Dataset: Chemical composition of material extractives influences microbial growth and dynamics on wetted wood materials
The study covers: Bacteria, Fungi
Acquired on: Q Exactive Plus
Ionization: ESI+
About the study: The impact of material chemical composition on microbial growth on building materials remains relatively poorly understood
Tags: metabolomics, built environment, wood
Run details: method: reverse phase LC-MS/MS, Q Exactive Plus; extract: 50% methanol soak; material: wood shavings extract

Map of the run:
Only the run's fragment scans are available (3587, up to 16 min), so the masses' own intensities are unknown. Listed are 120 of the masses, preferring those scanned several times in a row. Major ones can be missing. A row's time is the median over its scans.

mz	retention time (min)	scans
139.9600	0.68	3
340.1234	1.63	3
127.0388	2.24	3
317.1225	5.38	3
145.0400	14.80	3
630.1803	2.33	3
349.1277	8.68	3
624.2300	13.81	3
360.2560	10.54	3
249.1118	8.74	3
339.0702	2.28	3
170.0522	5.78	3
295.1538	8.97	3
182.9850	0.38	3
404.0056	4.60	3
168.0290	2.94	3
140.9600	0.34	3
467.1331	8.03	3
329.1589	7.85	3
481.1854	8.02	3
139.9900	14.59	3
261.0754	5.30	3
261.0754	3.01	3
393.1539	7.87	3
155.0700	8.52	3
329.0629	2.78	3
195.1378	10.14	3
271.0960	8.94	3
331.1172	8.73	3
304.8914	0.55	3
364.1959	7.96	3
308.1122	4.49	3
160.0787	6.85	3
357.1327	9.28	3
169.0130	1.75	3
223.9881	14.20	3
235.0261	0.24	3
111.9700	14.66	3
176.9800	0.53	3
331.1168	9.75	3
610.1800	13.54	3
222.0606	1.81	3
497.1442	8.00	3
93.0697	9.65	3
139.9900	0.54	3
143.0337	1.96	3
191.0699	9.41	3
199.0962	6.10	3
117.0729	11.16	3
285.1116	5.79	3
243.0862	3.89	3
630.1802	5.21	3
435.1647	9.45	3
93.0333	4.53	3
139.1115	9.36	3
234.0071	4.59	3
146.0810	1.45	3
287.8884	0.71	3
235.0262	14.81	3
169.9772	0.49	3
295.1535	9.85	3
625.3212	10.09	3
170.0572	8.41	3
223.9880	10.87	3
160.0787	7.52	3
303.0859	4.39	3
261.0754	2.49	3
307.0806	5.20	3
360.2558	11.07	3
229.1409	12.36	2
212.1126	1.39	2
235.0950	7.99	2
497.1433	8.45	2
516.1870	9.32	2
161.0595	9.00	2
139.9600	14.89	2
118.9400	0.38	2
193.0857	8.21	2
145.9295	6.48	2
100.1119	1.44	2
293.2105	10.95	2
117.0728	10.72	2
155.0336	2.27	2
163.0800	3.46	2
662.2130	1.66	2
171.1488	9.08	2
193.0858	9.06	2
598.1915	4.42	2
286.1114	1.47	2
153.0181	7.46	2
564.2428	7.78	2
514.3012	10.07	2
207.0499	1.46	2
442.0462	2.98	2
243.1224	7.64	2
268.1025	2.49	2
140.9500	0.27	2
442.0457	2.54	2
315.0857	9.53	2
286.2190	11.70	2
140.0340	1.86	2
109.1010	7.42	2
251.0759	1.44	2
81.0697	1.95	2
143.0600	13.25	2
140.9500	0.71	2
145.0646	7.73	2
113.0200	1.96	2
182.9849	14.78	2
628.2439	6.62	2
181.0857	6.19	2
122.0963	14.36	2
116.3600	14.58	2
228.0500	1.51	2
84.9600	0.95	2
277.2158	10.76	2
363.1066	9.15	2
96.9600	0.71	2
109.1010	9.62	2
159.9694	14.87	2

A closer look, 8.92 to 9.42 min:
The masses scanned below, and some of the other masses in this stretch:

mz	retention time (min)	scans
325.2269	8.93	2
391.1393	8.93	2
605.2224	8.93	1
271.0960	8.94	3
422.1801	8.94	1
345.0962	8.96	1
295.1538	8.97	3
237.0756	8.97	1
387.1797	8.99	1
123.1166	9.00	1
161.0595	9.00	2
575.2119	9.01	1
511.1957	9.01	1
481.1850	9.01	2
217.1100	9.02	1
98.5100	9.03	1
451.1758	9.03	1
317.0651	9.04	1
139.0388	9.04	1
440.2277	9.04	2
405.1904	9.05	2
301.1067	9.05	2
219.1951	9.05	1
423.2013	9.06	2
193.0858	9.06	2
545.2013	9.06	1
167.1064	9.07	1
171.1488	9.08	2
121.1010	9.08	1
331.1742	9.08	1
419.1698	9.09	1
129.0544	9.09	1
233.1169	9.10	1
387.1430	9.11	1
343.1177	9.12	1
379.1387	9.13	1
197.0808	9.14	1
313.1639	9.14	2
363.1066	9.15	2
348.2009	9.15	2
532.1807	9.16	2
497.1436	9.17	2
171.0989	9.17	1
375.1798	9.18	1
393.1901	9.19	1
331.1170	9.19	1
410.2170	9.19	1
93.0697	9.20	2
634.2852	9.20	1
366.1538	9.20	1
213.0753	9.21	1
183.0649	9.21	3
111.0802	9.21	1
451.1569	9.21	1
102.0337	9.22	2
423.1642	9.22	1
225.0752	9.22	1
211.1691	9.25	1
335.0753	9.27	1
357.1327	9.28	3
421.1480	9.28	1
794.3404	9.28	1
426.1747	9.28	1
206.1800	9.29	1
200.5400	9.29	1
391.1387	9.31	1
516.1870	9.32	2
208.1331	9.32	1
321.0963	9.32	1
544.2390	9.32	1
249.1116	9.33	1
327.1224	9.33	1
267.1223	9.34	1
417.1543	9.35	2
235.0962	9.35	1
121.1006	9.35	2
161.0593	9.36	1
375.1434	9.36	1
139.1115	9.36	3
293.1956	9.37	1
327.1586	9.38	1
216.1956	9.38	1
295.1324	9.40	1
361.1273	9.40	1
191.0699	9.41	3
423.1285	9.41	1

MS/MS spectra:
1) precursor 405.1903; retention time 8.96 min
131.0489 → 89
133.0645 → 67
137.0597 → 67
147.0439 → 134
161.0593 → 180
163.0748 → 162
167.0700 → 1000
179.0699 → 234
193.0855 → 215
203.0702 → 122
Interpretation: Ion formula C22H29O7+; adduct and structure open.
Peak assignments: 131.0489 C9H7O+; 133.0645 C9H9O+; 137.0597 C8H9O2+; 147.0439 C9H7O2+; 161.0593 C10H9O2+; 163.0748 C10H11O2+; 167.0700 C9H11O3+; 179.0699 C10H11O3+; 193.0855 C11H13O3+; 203.0702 C12H11O3+

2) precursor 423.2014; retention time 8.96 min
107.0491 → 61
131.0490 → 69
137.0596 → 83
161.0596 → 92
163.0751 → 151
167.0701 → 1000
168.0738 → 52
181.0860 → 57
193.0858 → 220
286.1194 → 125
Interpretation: Tentatively 5,5'-Dimethoxysecoisolariciresinol, COc1cc(CC(CO)C(CO)Cc2cc(OC)c(O)c(OC)c2)cc(OC)c1O (C22H30O8, [M+H]+). Likely class: Dibenzylbutane lignans.
Structure candidates for C22H30O8 [M+H]+, most likely first: 5,5'-Dimethoxysecoisolariciresinol, COc1cc(CC(CO)C(CO)Cc2cc(OC)c(O)c(OC)c2)cc(OC)c1O 0.55; COc1cc(CC(O)C(O)CC(O)CCc2cc(OC)c(O)c(OC)c2)ccc1O 0.04; not listed 0.41
Peak assignments: 107.0491 C7H7O+; 131.0490 C9H7O+; 137.0596 C8H9O2+; 161.0596 C10H9O2+; 163.0751 C10H11O2+; 167.0701 C9H11O3+; 181.0860 C10H13O3+; 193.0858 C11H13O3+; 286.1194 C17H18O4+•

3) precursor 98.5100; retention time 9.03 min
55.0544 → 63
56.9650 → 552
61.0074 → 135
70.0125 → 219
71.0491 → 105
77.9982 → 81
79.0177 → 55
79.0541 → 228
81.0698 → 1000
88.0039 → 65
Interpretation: Unassigned.

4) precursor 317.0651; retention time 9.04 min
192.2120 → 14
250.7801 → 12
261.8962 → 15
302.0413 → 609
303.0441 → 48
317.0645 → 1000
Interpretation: Ion formula C16H13O7+; adduct and structure open. Likely class: Flavonoids.
Peak assignments: 302.0413 C15H10O7+•; 317.0645 precursor

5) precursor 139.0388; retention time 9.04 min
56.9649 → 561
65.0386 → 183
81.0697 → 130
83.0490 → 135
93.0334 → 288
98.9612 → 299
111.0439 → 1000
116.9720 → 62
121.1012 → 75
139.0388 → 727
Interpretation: Ion formula C7H7O3+; adduct and structure open. May be an in-source fragment.
Peak assignments: 65.0386 C5H5+ (loss of C2H2O3); 83.0490 C5H7O+ (loss of C2O2); 93.0334 C6H5O+ (loss of CH2O2); 111.0439 C6H7O2+ (loss of CO); 139.0388 precursor

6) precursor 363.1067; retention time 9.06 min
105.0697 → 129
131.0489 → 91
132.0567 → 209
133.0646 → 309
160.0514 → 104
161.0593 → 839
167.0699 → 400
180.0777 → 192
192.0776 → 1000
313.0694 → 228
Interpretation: Likely formula C18H18O8 ([M+H]+, ion C18H19O8+).
Peak assignments: 105.0697 C8H9+; 131.0489 C9H7O+; 132.0567 C9H8O+•; 133.0646 C9H9O+; 160.0514 C10H8O2+•; 161.0593 C10H9O2+; 167.0699 C9H11O3+ (loss of C9H8O5); 180.0777 C10H12O3+•; 192.0776 C11H12O3+•; 313.0694 C17H13O6+

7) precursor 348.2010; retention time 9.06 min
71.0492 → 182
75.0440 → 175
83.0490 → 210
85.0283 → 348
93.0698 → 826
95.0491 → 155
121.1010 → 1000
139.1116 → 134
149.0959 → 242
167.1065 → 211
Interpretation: Likely formula C16H26O7 ([M+NH4]+, ion C16H30NO7+).
Peak assignments: 71.0492 C4H7O+; 75.0440 C3H7O2+; 83.0490 C5H7O+; 85.0283 C4H5O2+; 93.0698 C7H9+; 95.0491 C6H7O+; 121.1010 C9H13+; 139.1116 C9H15O+; 149.0959 C10H13O+; 167.1065 C10H15O2+ (loss of C6H15NO5)

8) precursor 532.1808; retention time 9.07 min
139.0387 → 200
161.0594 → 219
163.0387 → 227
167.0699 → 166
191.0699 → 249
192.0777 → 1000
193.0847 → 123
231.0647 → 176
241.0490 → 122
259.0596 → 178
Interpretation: Ion formula C26H30NO11+; adduct and structure open.
Peak assignments: 139.0387 C7H7O3+; 161.0594 C10H9O2+; 163.0387 C9H7O3+; 167.0699 C9H11O3+; 191.0699 C11H11O3+; 192.0777 C11H12O3+•; 193.0847 C11H13O3+; 231.0647 C13H11O4+; 241.0490 C14H9O4+; 259.0596 C14H11O5+

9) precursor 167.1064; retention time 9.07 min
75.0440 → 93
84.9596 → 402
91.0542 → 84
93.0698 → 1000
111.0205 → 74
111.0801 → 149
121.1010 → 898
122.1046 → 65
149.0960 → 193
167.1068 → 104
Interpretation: Ion formula C10H15O2+; adduct and structure open. May be an in-source fragment.
Peak assignments: 75.0440 C3H7O2+ (loss of C7H8); 91.0542 C7H7+ (loss of C3H8O2); 93.0698 C7H9+ (loss of C3H6O2); 111.0801 C7H11O+ (loss of C3H4O); 121.1010 C9H13+ (loss of CH2O2); 149.0960 C10H13O+ (loss of H2O); 167.1068 precursor

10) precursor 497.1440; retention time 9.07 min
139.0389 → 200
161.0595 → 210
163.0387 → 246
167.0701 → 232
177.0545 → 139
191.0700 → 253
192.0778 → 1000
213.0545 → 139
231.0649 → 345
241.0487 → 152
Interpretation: Ion formula C26H25O10+; adduct and structure open.
Peak assignments: 139.0389 C7H7O3+; 161.0595 C10H9O2+; 163.0387 C9H7O3+; 167.0701 C9H11O3+; 177.0545 C10H9O3+; 191.0700 C11H11O3+; 192.0778 C11H12O3+•; 213.0545 C13H9O3+; 231.0649 C13H11O4+; 241.0487 C14H9O4+

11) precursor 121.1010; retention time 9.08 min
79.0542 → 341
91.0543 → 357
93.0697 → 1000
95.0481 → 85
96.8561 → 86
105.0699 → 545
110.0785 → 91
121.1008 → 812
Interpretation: Ion formula C9H13+; adduct and structure open.
Peak assignments: 79.0542 C6H7+ (loss of C3H6); 91.0543 C7H7+ (loss of C2H6); 93.0697 C7H9+ (loss of C2H4); 105.0699 C8H9+ (loss of CH4); 121.1008 precursor

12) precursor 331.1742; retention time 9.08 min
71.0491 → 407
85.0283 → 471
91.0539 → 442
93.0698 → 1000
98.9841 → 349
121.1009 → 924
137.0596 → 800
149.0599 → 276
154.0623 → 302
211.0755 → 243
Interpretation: Appears at about the same time as scan 7, and together they fit one molecule, C16H26O7, as [M+NH4]+ there and [M+H]+ here. That would make the ion C16H27O7+.
Peak assignments: 71.0491 C4H7O+; 85.0283 C4H5O2+; 91.0539 C7H7+; 93.0698 C7H9+; 121.1009 C9H13+; 137.0596 C8H9O2+ (loss of C8H18O5); 149.0599 C9H9O2+; 154.0623 C8H10O3+•

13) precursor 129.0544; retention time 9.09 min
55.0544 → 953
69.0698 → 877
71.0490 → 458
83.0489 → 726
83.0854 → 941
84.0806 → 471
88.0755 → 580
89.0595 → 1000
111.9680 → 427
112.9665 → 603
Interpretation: Neutral losses: CH2O2 to 83.0489, C2H2O3 to 55.0544. Small ions: 89.0595 C4H9O2+, 83.0489 C5H7O+, 71.0490 C4H7O+, 69.0698 C5H9+, 55.0544 C4H7+. Commonly read as 89.0595 (polyethylene glycol unit), though other structures fit.

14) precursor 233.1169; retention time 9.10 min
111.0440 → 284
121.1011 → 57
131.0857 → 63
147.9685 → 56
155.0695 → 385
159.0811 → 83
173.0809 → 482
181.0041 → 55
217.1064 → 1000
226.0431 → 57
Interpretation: Neutral losses: C6H6 to 155.0695. Small ions: 131.0857 C10H11+, 121.1011 C9H13+, 111.0440 C6H7O2+.

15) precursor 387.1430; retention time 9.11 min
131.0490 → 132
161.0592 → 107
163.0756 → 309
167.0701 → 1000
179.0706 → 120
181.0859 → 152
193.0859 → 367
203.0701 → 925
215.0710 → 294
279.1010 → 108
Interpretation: Tentative composition C21H23O7+.
Peak assignments: 131.0490 C9H7O+; 161.0592 C10H9O2+; 163.0756 C10H11O2+; 167.0701 C9H11O3+; 179.0706 C10H11O3+; 181.0859 C10H13O3+; 193.0859 C11H13O3+ (loss of C10H10O4); 203.0701 C12H11O3+ (loss of C9H12O4); 215.0710 C13H11O3+ (loss of C8H12O4); 279.1010 C18H15O3+ (loss of C3H8O4)

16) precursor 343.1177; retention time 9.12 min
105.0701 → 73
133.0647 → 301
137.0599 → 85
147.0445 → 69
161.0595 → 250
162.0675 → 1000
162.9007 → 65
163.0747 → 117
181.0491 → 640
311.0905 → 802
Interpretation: Ion formula C19H19O6+; adduct and structure open.
Peak assignments: 105.0701 C8H9+; 133.0647 C9H9O+; 137.0599 C8H9O2+; 147.0445 C9H7O2+ (loss of C10H12O4); 161.0595 C10H9O2+ (loss of C9H10O4); 162.0675 C10H10O2+•; 163.0747 C10H11O2+ (loss of C9H8O4); 181.0491 C9H9O4+ (loss of C10H10O2); 311.0905 C18H15O5+ (loss of CH4O)

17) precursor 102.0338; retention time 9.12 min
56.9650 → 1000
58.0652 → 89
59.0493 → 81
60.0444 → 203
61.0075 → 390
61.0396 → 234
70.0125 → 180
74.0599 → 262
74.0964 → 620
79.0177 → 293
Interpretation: Unassigned.

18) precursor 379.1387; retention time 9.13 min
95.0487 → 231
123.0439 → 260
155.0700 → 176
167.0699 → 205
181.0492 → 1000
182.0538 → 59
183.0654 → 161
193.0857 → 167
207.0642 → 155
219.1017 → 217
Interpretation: Ion formula C19H23O8+; adduct and structure open.
Peak assignments: 95.0487 C6H7O+; 123.0439 C7H7O2+; 155.0700 C8H11O3+; 167.0699 C9H11O3+; 181.0492 C9H9O4+ (loss of C10H14O4); 183.0654 C9H11O4+ (loss of C10H12O4); 193.0857 C11H13O3+ (loss of C8H10O5); 207.0642 C11H11O4+ (loss of C8H12O4); 219.1017 C13H15O3+ (loss of C6H8O5)

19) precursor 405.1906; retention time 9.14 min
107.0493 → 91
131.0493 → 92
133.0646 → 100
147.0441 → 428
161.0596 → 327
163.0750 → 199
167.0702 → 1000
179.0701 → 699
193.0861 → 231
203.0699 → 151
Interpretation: Comes out with scan 2, and together they fit one molecule, C22H30O8, as [M+H]+ there and [M+H-H2O]+ here. The ion is then C22H29O7+.
Structure candidates for C22H28O7 [M+H]+, most likely first: COCC=Cc1ccc(OC(CO)C(OC)c2ccc(O)c(OC)c2)c(OC)c1 0.04; C=CCc1cc(OC)c(OC(C)C(O)c2cc(OC)c(O)c(OC)c2)c(OC)c1 0.04; COCC=Cc1ccc(OC(COC)C(O)c2ccc(O)c(OC)c2)c(OC)c1 0.04; not listed 0.88
Peak assignments: 107.0493 C7H7O+; 131.0493 C9H7O+; 133.0646 C9H9O+; 147.0441 C9H7O2+; 161.0596 C10H9O2+; 163.0750 C10H11O2+; 167.0702 C9H11O3+; 179.0701 C10H11O3+; 193.0861 C11H13O3+; 203.0699 C12H11O3+

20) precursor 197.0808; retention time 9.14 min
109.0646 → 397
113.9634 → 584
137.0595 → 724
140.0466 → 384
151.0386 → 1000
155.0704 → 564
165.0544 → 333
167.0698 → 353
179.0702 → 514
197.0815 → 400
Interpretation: Likely formula C10H12O4 ([M+H]+, ion C10H13O4+).
Peak assignments: 109.0646 C7H9O+ (loss of C3H4O3); 137.0595 C8H9O2+ (loss of C2H4O2); 140.0466 C7H8O3+•; 151.0386 C8H7O3+ (loss of C2H6O); 155.0704 C8H11O3+ (loss of C2H2O); 165.0544 C9H9O3+ (loss of CH4O); 167.0698 C9H11O3+ (loss of CH2O); 179.0702 C10H11O3+ (loss of H2O); 197.0815 precursor

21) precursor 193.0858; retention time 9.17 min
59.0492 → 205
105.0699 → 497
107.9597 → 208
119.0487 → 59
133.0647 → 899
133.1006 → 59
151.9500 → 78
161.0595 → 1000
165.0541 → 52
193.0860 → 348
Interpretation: Ion formula C11H13O3+; adduct and structure open. Likely class: Phenols.
Peak assignments: 59.0492 C3H7O+ (loss of C8H6O2); 105.0699 C8H9+ (loss of C3H4O3); 119.0487 C8H7O+ (loss of C3H6O2); 133.0647 C9H9O+ (loss of C2H4O2); 161.0595 C10H9O2+ (loss of CH4O); 165.0541 C9H9O3+ (loss of C2H4); 193.0860 precursor

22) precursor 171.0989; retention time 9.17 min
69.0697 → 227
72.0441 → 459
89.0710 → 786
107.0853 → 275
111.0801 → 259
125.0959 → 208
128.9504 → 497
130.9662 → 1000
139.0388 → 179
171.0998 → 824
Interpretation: Unassigned.

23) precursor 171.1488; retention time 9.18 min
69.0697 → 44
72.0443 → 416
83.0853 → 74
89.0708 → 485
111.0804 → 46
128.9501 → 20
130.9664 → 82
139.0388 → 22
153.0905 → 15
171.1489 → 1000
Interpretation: Likely formula C9H18N2O ([M+H]+, ion C9H19N2O+).
Structure candidates for C9H18N2O [M+H]+, most likely first: 3-Cyclohexyl-1,1-dimethylurea, CN(C)C(=O)NC1CCCCC1 0.48; not listed 0.52
Peak assignments: 69.0697 C5H9+ (loss of C4H10N2O); 72.0443 C3H6NO+ (loss of C6H13N); 83.0853 C6H11+ (loss of C3H8N2O); 89.0708 C3H9N2O+ (loss of C6H10); 111.0804 C7H11O+ (loss of C2H8N2); 171.1489 precursor

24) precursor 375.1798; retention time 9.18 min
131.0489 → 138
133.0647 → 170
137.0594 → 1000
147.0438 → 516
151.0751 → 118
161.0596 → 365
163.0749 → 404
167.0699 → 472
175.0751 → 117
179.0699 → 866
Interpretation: Ion formula C21H27O6+; adduct and structure open.
Peak assignments: 131.0489 C9H7O+; 133.0647 C9H9O+; 137.0594 C8H9O2+; 147.0438 C9H7O2+; 151.0751 C9H11O2+; 161.0596 C10H9O2+; 163.0749 C10H11O2+; 167.0699 C9H11O3+; 175.0751 C11H11O2+; 179.0699 C10H11O3+ (loss of C11H16O3)

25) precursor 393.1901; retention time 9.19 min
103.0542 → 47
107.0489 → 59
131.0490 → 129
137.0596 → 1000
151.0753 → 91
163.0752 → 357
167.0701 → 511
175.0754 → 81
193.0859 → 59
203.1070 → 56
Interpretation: Likely formula C21H28O7 ([M+H]+, ion C21H29O7+). Likely class: Dibenzylbutane lignans.
Structure candidates for C21H28O7 [M+H]+, most likely first: COc1cc(CC(CO)C(CO)Cc2cc(OC)c(O)c(OC)c2)ccc1O 0.44; not listed 0.56
Peak assignments: 103.0542 C8H7+; 107.0489 C7H7O+; 131.0490 C9H7O+; 137.0596 C8H9O2+; 151.0753 C9H11O2+; 163.0752 C10H11O2+; 167.0701 C9H11O3+; 175.0754 C11H11O2+; 193.0859 C11H13O3+; 203.1070 C13H15O2+ (loss of C8H14O5)

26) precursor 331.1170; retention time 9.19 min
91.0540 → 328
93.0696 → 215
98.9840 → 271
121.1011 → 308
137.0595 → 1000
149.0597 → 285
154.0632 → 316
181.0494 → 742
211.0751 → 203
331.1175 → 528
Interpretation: Likely formula C18H18O6 ([M+H]+, ion C18H19O6+).
Peak assignments: 91.0540 C7H7+; 93.0696 C7H9+; 121.1011 C9H13+; 137.0595 C8H9O2+ (loss of C10H10O4); 149.0597 C9H9O2+ (loss of C9H10O4); 154.0632 C8H10O3+•; 181.0494 C9H9O4+ (loss of C9H10O2); 211.0751 C14H11O2+ (loss of C4H8O4); 331.1175 precursor

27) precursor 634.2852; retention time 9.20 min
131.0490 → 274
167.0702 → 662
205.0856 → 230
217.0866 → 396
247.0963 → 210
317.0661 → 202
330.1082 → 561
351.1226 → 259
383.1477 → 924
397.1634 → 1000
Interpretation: Tentative composition C32H44NO12+.
Peak assignments: 131.0490 C9H7O+; 167.0702 C9H11O3+; 205.0856 C12H13O3+; 217.0866 C13H13O3+; 247.0963 C14H15O4+; 317.0661 C16H13O7+; 330.1082 C18H18O6+•; 351.1226 C21H19O5+; 383.1477 C22H23O6+; 397.1634 C23H25O6+

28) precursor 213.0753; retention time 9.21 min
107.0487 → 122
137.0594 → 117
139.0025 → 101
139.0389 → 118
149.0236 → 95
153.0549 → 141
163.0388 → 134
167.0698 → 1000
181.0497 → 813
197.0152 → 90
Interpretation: Likely formula C10H12O5 ([M+H]+, ion C10H13O5+).
Structure candidates for C10H12O5 [M+H]+, most likely first: 2-(4-hydroxy-3-methoxyphenyl)-2-methoxyacetic acid, COc1cc(C(OC)C(=O)O)ccc1O 0.41; 4,6-dimethoxy-3a,4,7,7a-tetrahydro-2-benzofuran-1,3-dione, COC1=CC(OC)C2C(=O)OC(=O)C2C1 0.07; 3-(3,4-Dihydroxyphenyl)-2-methoxypropionic acid, COC(Cc1ccc(O)c(O)c1)C(=O)O 0.04; 2-hydroxy-1-(4-hydroxyphenyl)-2,2-dimethoxyethanone, COC(O)(OC)C(=O)c1ccc(O)cc1 0.04; not listed 0.44
Peak assignments: 107.0487 C7H7O+ (loss of C3H6O4); 137.0594 C8H9O2+ (loss of C2H4O3); 139.0389 C7H7O3+ (loss of C3H6O2); 149.0236 C8H5O3+; 153.0549 C8H9O3+ (loss of C2H4O2); 163.0388 C9H7O3+; 167.0698 C9H11O3+ (loss of CH2O2); 181.0497 C9H9O4+ (loss of CH4O)

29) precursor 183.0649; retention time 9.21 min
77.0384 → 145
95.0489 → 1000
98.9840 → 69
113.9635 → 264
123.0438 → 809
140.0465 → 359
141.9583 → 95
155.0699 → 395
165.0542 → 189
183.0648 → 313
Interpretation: Likely formula C9H10O4 ([M+H]+, ion C9H11O4+).
Structure candidates for C9H10O4 [M+H]+, most likely first: Syringaldehyde, COc1cc(C=O)cc(OC)c1O 0.14; 5-hydroxy-2,4-dimethoxybenzaldehyde, COc1cc(OC)c(C=O)cc1O 0.03; 4-hydroxy-2,5-dimethoxybenzaldehyde, COc1cc(C=O)c(OC)cc1O 0.03; not listed 0.80
Peak assignments: 77.0384 C6H5+ (loss of C3H6O4); 95.0489 C6H7O+ (loss of C3H4O3); 123.0438 C7H7O2+ (loss of C2H4O2); 140.0465 C7H8O3+•; 155.0699 C8H11O3+ (loss of CO); 165.0542 C9H9O3+ (loss of H2O); 183.0648 precursor

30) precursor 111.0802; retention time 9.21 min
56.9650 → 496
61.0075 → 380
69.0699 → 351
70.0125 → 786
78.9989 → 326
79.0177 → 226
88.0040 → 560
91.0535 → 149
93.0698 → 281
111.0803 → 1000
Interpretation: Likely formula C7H10O ([M+H]+, ion C7H11O+). Some main peaks are unassigned, so the spectrum may be mixed.

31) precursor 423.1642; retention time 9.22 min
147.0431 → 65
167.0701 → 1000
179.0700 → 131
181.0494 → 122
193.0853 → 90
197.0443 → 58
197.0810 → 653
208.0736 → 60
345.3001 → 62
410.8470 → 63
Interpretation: Likely formula C21H26O9 ([M+H]+, ion C21H27O9+).
Structure candidates for C21H26O9 [M+H]+, most likely first: COc1cc(C(=O)C(CO)Oc2c(OC)cc(C(C)O)cc2OC)cc(OC)c1O (in silico) 0.09; COc1cc(C(CO)C(=O)C(CO)c2cc(OC)c(O)c(OC)c2)cc(OC)c1O 0.05; COc1cc(C(O)C(CO)Oc2c(OC)cc(C(=O)CCO)cc2OC)ccc1O 0.04; not listed 0.82
Peak assignments: 147.0431 C9H7O2+; 167.0701 C9H11O3+; 179.0700 C10H11O3+; 181.0494 C9H9O4+; 193.0853 C11H13O3+; 197.0443 C9H9O5+; 197.0810 C10H13O4+

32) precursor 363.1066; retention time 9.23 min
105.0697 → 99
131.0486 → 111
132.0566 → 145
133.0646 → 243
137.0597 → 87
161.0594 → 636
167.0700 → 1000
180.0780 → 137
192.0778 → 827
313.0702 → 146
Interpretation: Likely formula C18H18O8 ([M+H]+, ion C18H19O8+).
Peak assignments: 105.0697 C8H9+; 131.0486 C9H7O+; 132.0566 C9H8O+•; 133.0646 C9H9O+; 137.0597 C8H9O2+; 161.0594 C10H9O2+; 167.0700 C9H11O3+ (loss of C9H8O5); 180.0780 C10H12O3+•; 192.0778 C11H12O3+•; 313.0702 C17H13O6+

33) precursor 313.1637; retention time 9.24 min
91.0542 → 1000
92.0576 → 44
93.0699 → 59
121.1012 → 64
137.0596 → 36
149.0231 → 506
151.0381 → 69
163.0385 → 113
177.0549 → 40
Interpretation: Likely formula C16H24O6 ([M+H]+, ion C16H25O6+).
Peak assignments: 91.0542 C7H7+; 93.0699 C7H9+; 121.1012 C9H13+ (loss of C7H12O6); 149.0231 C8H5O3+; 151.0381 C8H7O3+ (loss of C8H18O3); 163.0385 C9H7O3+

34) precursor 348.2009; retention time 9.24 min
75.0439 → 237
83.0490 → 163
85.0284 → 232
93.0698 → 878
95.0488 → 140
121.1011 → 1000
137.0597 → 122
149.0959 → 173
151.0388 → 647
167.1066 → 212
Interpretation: Likely formula C16H26O7 ([M+NH4]+, ion C16H30NO7+).
Peak assignments: 75.0439 C3H7O2+; 83.0490 C5H7O+; 85.0284 C4H5O2+; 93.0698 C7H9+; 95.0488 C6H7O+; 121.1011 C9H13+; 137.0597 C8H9O2+; 149.0959 C10H13O+; 151.0388 C8H7O3+; 167.1066 C10H15O2+ (loss of C6H15NO5)

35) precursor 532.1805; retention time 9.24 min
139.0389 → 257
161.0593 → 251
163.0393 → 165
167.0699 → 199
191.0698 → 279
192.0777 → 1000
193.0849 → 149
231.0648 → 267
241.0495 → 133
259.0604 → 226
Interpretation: Ion formula C26H30NO11+; adduct and structure open.
Peak assignments: 139.0389 C7H7O3+; 161.0593 C10H9O2+; 163.0393 C9H7O3+; 167.0699 C9H11O3+; 191.0698 C11H11O3+; 192.0777 C11H12O3+•; 193.0849 C11H13O3+; 231.0648 C13H11O4+; 241.0495 C14H9O4+; 259.0604 C14H11O5+

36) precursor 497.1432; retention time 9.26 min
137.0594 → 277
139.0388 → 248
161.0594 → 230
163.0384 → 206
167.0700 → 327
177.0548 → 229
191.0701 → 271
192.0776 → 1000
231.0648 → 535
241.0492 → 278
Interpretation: Ion formula C26H25O10+; adduct and structure open.
Peak assignments: 137.0594 C8H9O2+; 139.0388 C7H7O3+; 161.0594 C10H9O2+; 163.0384 C9H7O3+; 167.0700 C9H11O3+; 177.0548 C10H9O3+; 191.0701 C11H11O3+; 192.0776 C11H12O3+•; 231.0648 C13H11O4+; 241.0492 C14H9O4+

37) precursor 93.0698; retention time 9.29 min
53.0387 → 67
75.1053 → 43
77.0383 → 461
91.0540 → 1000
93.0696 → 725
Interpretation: Elutes with scan 30, and the two masses fit one molecule, C7H10O, as [M+H]+ there and [M+H-H2O]+ here. So this ion is probably C7H9+.

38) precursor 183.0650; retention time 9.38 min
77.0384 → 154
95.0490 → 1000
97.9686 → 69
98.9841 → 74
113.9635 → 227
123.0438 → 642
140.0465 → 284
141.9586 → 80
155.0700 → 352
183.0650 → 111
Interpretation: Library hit: Syringaldehyde; C9H10O4; [M+H]+; COc1cc(C=O)cc(OC)c1O. (Benzenoids / Phenols).
Peak assignments: 77.0384 C6H5+ phenyl; 95.0490 C6H7O+ (loss of C3H4O3); 123.0438 C7H7O2+ (loss of C2H4O2); 140.0465 C7H8O3+•; 155.0700 C8H11O3+ (loss of CO); 183.0650 precursor

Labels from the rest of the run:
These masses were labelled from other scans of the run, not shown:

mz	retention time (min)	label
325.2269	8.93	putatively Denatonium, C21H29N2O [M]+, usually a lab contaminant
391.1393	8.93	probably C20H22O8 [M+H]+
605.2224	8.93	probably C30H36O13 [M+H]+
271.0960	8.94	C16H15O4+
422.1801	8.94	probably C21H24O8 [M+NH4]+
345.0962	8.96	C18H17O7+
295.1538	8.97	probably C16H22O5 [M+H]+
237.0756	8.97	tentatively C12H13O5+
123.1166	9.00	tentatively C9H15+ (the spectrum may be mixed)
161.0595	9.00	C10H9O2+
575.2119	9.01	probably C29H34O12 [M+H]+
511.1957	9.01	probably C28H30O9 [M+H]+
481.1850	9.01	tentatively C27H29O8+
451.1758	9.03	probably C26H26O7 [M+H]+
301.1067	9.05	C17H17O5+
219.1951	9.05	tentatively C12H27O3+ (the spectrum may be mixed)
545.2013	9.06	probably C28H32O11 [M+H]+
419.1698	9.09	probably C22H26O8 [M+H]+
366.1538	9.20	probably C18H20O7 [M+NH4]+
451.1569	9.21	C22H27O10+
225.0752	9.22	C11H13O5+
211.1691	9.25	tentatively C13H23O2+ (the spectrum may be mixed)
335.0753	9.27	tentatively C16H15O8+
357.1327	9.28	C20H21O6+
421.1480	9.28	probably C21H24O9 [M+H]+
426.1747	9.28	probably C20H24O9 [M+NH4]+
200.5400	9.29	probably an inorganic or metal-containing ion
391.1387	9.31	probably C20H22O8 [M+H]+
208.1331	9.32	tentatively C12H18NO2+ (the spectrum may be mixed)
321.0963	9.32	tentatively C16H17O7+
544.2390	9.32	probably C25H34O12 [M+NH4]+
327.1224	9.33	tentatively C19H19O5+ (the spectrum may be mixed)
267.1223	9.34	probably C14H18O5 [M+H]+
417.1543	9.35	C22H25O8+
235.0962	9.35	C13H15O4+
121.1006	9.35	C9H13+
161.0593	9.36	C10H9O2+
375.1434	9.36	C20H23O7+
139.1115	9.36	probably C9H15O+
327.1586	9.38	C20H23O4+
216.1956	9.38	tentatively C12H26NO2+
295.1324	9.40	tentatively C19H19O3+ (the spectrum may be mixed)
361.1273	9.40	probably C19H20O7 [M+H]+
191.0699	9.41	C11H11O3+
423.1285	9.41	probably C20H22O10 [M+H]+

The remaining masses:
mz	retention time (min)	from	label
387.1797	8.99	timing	probably [M+H-2H2O]+ of the molecule that gives 423.2013 (tentatively 5,5'-Dimethoxysecoisolariciresinol)
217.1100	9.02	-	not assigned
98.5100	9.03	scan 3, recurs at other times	not assigned (perhaps background, or a peak's tail)
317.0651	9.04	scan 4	C16H13O7+
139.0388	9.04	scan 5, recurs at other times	C7H7O3+ (perhaps background, or a peak's tail)
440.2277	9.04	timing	probably [M+NH4]+ of the molecule that gives 423.2013 (tentatively 5,5'-Dimethoxysecoisolariciresinol)
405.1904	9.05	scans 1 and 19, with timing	probably [M+H-H2O]+ of the molecule that gives 423.2013 (tentatively 5,5'-Dimethoxysecoisolariciresinol)
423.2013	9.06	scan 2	tentatively 5,5'-Dimethoxysecoisolariciresinol, C22H30O8 [M+H]+
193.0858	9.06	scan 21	C11H13O3+
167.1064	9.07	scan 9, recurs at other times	C10H15O2+ (perhaps background, or a peak's tail)
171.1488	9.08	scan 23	probably C9H18N2O [M+H]+
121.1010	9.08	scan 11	C9H13+
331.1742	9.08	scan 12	probably C16H26O7 [M+H]+
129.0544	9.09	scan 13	not assigned
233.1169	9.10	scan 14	not assigned
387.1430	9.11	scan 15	tentatively C21H23O7+
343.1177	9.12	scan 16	C19H19O6+
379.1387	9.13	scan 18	C19H23O8+
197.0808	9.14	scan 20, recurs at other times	probably C10H12O4 [M+H]+ (perhaps background, or a peak's tail)
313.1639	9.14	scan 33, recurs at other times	probably C16H24O6 [M+H]+ (perhaps background, or a peak's tail)
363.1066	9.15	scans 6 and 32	probably C18H18O8 [M+H]+
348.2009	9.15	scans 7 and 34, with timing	probably [M+NH4]+ of the molecule that gives 331.1742 (C16H26O7)
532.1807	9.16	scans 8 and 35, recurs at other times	C26H30NO11+ (perhaps background, or a peak's tail)
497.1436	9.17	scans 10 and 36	C26H25O10+
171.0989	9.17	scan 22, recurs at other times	not assigned (perhaps background, or a peak's tail)
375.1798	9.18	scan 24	C21H27O6+
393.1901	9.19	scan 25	probably C21H28O7 [M+H]+
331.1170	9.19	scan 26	probably C18H18O6 [M+H]+
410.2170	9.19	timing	probably [M+NH4]+ of the molecule that gives 393.1901 (C21H28O7)
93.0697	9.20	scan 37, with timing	probably [M+H-H2O]+ of the molecule that gives 111.0802 (C7H10O)
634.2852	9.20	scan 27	tentatively C32H44NO12+
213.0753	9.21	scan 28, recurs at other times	probably C10H12O5 [M+H]+ (perhaps background, or a peak's tail)
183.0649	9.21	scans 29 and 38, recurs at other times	putatively Syringaldehyde, C9H10O4 [M+H]+ (perhaps background, or a peak's tail)
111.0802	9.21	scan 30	probably C7H10O [M+H]+ (the spectrum may be mixed)
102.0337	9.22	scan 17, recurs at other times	not assigned (perhaps background, or a peak's tail)
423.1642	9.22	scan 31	probably C21H26O9 [M+H]+
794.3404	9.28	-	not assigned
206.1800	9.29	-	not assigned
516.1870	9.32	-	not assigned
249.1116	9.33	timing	probably [M+H-H2O]+ of the molecule that gives 267.1223 (C14H18O5)
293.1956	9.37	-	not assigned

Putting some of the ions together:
- At 9.06 min, 4 masses probably come from one molecule, tentatively 5,5'-Dimethoxysecoisolariciresinol (C22H30O8): 423.2013 [M+H]+, 440.2277 [M+NH4]+, 405.1904 [M+H-H2O]+ and 387.1797 [M+H-2H2O]+.
- At 9.08 min, 2 masses probably come from one molecule, C16H26O7: 331.1742 [M+H]+ and 348.2009 [M+NH4]+.
- At 9.19 min, 2 masses probably come from one molecule, C21H28O7: 393.1901 [M+H]+ and 410.2170 [M+NH4]+.
- At 9.21 min, 2 masses probably come from one molecule, C7H10O: 111.0802 [M+H]+ and 93.0697 [M+H-H2O]+.
- At 9.34 min, 2 masses probably come from one molecule, C14H18O5: 267.1223 [M+H]+ and 249.1116 [M+H-H2O]+.